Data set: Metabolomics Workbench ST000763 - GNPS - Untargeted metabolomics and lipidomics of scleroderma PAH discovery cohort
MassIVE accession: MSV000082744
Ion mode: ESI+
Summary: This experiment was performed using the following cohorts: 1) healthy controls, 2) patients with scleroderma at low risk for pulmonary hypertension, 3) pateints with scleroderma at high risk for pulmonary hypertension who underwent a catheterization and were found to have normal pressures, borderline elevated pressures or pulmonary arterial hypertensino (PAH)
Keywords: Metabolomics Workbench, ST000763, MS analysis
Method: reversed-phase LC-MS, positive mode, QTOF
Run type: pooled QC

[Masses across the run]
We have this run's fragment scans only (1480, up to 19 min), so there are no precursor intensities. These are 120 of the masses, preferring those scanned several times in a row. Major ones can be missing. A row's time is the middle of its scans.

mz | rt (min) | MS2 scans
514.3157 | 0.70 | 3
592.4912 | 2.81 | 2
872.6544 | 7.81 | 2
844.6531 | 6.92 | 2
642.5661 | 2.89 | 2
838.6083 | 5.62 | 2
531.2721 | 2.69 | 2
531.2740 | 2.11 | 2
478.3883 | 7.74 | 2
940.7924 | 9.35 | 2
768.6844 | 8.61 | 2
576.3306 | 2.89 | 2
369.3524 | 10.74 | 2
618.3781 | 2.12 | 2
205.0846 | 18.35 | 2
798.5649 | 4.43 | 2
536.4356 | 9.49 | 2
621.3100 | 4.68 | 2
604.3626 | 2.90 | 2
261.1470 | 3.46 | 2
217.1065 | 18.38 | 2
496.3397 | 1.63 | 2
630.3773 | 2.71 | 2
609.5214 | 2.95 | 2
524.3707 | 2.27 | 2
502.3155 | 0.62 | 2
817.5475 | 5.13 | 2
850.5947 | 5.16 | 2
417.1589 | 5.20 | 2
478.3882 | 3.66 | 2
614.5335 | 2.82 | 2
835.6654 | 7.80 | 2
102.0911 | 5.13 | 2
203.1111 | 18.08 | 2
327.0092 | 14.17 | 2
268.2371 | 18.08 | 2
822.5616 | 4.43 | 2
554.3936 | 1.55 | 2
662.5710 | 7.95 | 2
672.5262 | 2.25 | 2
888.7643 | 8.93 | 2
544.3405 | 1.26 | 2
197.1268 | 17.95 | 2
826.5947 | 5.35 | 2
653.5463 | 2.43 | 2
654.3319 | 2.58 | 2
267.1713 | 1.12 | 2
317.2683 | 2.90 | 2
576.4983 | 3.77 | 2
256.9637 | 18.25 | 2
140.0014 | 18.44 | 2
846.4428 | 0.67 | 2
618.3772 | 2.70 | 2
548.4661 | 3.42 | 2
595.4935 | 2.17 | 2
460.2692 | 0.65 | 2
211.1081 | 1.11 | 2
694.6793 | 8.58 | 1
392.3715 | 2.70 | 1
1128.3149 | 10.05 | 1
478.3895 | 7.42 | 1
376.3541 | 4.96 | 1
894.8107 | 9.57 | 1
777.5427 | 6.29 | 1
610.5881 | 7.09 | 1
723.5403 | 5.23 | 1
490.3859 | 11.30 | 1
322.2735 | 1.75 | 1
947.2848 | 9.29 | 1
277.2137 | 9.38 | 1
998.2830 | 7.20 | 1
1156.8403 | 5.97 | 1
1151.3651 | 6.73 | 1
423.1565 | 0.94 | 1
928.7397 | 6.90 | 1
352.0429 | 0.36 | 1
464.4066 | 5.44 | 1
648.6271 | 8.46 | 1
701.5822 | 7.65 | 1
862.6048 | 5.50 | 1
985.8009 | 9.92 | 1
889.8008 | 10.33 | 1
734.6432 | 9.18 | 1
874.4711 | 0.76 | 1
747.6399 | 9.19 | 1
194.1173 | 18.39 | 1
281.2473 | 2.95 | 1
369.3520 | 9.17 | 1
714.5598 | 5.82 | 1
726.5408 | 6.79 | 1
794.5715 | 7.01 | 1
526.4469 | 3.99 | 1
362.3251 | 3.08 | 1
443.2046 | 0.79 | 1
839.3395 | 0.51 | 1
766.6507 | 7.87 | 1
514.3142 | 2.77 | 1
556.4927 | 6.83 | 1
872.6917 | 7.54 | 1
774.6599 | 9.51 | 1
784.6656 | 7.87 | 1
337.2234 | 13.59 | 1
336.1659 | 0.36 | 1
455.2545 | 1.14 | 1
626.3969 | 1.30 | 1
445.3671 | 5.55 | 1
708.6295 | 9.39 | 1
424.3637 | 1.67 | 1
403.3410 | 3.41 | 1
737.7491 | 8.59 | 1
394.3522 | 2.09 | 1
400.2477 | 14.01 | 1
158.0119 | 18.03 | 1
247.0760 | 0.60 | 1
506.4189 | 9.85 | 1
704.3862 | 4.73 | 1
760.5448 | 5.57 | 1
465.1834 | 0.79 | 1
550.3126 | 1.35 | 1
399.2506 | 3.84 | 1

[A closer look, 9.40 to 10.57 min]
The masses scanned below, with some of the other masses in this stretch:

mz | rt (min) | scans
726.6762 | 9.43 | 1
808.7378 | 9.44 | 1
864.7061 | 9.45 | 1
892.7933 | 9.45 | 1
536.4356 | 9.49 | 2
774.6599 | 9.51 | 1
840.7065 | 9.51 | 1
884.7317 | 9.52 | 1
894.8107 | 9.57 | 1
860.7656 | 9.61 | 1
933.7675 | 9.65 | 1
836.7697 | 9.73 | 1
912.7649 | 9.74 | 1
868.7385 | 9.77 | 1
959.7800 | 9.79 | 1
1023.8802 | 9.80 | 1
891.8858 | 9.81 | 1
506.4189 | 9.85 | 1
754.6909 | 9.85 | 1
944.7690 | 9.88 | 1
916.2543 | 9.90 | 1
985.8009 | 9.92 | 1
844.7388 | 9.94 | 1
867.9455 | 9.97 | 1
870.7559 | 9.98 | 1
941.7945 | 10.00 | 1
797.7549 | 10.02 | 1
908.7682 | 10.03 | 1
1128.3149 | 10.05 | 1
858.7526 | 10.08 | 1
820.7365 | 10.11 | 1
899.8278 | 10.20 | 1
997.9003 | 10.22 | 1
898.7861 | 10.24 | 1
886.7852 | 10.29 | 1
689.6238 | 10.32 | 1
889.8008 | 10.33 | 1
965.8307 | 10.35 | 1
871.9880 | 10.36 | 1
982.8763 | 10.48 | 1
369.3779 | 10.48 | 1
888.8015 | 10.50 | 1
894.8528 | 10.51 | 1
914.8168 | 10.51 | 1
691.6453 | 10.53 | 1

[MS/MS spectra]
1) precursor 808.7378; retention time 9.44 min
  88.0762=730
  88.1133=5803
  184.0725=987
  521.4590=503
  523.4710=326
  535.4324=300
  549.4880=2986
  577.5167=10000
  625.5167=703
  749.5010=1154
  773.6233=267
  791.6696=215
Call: The ion is C50H98NO6+. A better scan would help confirm this. Estimated probability 0.92.
Annotated peaks:
577.5167 C37H69O4+
549.4880 C35H65O4+
521.4590 C33H61O4+

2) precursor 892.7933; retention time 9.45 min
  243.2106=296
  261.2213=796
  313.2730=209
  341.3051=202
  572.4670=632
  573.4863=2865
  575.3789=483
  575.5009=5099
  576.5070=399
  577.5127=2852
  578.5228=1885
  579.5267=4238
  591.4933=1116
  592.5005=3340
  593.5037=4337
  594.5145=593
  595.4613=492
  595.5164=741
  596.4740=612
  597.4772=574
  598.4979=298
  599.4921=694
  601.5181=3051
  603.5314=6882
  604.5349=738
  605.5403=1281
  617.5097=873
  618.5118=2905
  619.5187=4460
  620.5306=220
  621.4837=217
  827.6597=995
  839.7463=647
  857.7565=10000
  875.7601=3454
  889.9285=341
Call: Best ion formula, uncertain: C55H106NO7+. A better scan would help confirm this.

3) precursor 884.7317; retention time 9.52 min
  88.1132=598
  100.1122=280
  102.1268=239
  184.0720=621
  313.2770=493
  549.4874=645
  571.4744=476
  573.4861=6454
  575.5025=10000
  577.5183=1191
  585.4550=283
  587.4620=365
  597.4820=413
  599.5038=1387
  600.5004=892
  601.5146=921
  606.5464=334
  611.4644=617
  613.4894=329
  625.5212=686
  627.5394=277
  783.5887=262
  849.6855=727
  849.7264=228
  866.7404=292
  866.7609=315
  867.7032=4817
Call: Best ion formula, uncertain: C55H98NO7+.
Annotated peaks:
625.5212 C41H69O4+
600.5004 C38H66NO4+
599.5038 C39H67O4+
577.5183 C37H69O4+
575.5025 C37H67O4+
573.4861 C37H65O4+
571.4744 C37H63O4+
549.4874 C35H65O4+

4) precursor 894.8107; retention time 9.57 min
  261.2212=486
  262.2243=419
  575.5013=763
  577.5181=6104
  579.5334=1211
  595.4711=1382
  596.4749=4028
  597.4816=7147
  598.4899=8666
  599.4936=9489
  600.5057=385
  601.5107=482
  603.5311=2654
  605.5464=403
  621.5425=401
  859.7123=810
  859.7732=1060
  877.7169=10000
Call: The ion is C55H108NO7+. A better scan would help confirm this.

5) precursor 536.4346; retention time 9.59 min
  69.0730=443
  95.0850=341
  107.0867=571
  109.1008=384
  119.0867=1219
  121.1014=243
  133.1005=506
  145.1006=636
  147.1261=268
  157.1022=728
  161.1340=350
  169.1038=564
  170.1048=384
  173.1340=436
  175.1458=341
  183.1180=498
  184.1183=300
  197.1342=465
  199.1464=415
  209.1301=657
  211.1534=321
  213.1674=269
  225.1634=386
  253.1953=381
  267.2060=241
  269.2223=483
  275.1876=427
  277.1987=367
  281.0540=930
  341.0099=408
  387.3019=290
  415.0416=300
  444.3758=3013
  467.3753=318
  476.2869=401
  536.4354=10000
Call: By mass alone: 157.1022 C12H13+, 145.1006 C11H13+, 121.1014 C9H13+, 109.1008 C8H13+, 95.0850 C7H11+.

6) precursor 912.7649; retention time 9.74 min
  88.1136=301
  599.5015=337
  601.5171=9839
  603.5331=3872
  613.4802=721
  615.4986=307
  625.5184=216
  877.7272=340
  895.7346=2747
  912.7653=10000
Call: Best ion formula, uncertain: C57H102NO7+.
Annotated peaks:
912.7653 precursor
613.4802 C39H65O5+
603.5331 C39H71O4+
601.5171 C39H69O4+

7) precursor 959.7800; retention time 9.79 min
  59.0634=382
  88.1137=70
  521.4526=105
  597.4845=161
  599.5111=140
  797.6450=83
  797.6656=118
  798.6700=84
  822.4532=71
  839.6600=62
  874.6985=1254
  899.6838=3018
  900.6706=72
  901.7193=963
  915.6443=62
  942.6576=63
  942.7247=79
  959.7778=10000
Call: Best ion formula, uncertain: C61H103N2O6+. Another ion of the same compound would help confirm this.

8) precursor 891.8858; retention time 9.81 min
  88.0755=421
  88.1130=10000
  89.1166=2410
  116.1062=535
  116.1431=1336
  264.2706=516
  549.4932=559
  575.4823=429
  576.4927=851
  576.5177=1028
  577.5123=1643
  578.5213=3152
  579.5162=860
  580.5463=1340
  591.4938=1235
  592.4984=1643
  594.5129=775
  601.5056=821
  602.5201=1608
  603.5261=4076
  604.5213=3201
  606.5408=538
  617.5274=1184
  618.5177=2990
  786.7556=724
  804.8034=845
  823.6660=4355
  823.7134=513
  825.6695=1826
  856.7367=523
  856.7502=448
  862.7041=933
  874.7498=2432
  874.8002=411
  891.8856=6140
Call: By mass alone: 116.1431 C7H18N+, 88.1130 C5H14N+.

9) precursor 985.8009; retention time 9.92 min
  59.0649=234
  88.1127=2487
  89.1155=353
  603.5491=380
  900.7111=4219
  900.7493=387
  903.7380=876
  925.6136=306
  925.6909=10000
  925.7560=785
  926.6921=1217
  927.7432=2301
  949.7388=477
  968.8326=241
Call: Best ion formula, uncertain: C63H105N2O6+. Another ion of the same compound would help confirm this.

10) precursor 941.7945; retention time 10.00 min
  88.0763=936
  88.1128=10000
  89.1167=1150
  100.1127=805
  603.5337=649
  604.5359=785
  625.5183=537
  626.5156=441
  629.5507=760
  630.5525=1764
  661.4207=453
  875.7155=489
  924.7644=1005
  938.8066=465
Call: By mass alone: 100.1127 C6H14N+, 88.1128 C5H14N+, 88.0763 C4H10NO+.

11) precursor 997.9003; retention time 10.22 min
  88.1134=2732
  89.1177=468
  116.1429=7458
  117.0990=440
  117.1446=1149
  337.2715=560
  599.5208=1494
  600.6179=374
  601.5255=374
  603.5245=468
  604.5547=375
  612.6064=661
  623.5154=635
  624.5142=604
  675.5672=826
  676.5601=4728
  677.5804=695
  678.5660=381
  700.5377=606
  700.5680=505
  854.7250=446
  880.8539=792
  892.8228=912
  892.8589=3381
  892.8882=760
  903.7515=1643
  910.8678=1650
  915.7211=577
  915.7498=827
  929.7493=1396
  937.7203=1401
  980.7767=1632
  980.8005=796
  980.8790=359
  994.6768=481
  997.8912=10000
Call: Best ion formula, uncertain: C64H118NO6+. What was isolated is the M+1 isotope of that ion.

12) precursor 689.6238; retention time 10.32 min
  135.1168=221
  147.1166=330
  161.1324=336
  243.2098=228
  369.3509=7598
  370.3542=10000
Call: Best ion formula, uncertain: C48H81O2+.

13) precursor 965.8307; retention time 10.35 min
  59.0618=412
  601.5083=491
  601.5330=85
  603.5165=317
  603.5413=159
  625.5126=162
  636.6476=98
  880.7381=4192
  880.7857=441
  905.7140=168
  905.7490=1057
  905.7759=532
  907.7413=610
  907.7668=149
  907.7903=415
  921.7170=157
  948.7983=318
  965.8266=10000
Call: Best ion formula, uncertain: C61H109N2O6+. Another ion of the same compound would help confirm this. Estimated probability 0.80.
Annotated peaks:
965.8266 precursor
948.7983 C61H106NO6+ (NH3 lost)
907.7903 C58H103N2O5+ (C3H6O lost)
905.7759 C58H101N2O5+ (C3H8O lost)
905.7490 C58H99NO6+•
880.7857 C58H104O5+•
880.7381 C56H98NO6+ (C5H11N lost)
603.5165 C42H67O2+
601.5083 C38H67NO4+•

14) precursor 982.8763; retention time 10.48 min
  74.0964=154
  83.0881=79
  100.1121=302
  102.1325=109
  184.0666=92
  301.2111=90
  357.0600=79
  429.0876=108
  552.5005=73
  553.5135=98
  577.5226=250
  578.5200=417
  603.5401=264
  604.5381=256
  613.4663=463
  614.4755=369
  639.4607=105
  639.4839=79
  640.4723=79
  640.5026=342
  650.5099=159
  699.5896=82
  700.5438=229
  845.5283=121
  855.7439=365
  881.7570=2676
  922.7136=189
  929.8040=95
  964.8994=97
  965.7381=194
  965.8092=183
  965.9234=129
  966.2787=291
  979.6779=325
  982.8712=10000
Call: By mass alone: 100.1121 C6H14N+, 74.0964 C4H12N+.

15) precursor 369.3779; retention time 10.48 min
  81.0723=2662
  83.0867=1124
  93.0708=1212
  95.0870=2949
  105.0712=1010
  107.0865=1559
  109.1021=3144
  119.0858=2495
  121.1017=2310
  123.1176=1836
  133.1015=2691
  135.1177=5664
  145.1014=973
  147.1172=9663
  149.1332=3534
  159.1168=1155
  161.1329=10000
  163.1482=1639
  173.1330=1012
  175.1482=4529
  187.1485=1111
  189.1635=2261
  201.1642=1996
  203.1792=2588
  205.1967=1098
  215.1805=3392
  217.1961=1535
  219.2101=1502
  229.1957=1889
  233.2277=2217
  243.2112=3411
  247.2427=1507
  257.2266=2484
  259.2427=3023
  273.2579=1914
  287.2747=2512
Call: By mass alone: 163.1482 C12H19+, 161.1329 C12H17+, 159.1168 C12H15+, 149.1332 C11H17+, 147.1172 C11H15+, 145.1014 C11H13+, 135.1177 C10H15+, 133.1015 C10H13+, 123.1176 C9H15+, 121.1017 C9H13+, 119.0858 C9H11+, 109.1021 C8H13+, 107.0865 C8H11+, 93.0708 C7H9+.

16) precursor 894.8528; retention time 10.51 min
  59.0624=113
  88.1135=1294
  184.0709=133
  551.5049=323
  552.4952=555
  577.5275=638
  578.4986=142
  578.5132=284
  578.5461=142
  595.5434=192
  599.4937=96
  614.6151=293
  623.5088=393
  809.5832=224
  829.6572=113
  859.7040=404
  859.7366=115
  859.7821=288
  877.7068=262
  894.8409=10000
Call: The ion is C56H112NO6+.

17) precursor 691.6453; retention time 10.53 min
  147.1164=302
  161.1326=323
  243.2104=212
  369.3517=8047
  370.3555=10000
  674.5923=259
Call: Candidate ion formulas, none certain: C42H83N4O3+ 0.12.

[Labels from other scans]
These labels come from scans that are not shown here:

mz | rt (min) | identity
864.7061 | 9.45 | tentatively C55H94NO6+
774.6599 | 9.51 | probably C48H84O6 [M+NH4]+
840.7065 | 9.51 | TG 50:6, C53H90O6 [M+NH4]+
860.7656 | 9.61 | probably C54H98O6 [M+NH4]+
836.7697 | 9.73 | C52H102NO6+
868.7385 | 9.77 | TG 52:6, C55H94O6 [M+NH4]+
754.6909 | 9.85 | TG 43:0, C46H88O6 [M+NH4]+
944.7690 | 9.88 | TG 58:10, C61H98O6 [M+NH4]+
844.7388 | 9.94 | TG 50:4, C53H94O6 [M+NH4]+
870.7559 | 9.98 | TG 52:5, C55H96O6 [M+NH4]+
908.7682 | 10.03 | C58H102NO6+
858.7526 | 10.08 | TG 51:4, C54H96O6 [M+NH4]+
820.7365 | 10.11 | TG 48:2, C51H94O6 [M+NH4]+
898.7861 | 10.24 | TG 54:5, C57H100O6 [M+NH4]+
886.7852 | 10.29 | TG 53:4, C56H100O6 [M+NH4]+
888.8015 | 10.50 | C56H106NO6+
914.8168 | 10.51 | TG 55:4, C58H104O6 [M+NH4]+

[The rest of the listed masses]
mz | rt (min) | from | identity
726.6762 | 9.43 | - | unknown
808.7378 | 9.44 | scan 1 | probably C50H98NO6+
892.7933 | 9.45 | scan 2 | tentatively C55H106NO7+
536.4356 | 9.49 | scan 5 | unknown
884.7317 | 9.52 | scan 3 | tentatively C55H98NO7+
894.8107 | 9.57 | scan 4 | probably C55H108NO7+
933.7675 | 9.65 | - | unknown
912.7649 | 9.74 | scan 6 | tentatively C57H102NO7+
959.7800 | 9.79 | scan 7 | tentatively C61H103N2O6+
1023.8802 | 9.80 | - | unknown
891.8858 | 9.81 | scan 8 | unknown
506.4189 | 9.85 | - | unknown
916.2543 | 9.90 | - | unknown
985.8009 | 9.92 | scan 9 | tentatively C63H105N2O6+
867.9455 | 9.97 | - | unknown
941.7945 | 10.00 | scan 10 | unknown
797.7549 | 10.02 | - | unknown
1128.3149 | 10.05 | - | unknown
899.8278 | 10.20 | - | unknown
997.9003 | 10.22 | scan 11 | perhaps an isotope peak of C64H118NO6+
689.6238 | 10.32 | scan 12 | tentatively C48H81O2+
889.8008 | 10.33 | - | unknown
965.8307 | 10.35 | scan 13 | tentatively C61H109N2O6+
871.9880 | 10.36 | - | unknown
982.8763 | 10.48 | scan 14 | unknown
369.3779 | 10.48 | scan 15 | unknown
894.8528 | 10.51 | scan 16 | probably C56H112NO6+
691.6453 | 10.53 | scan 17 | unknown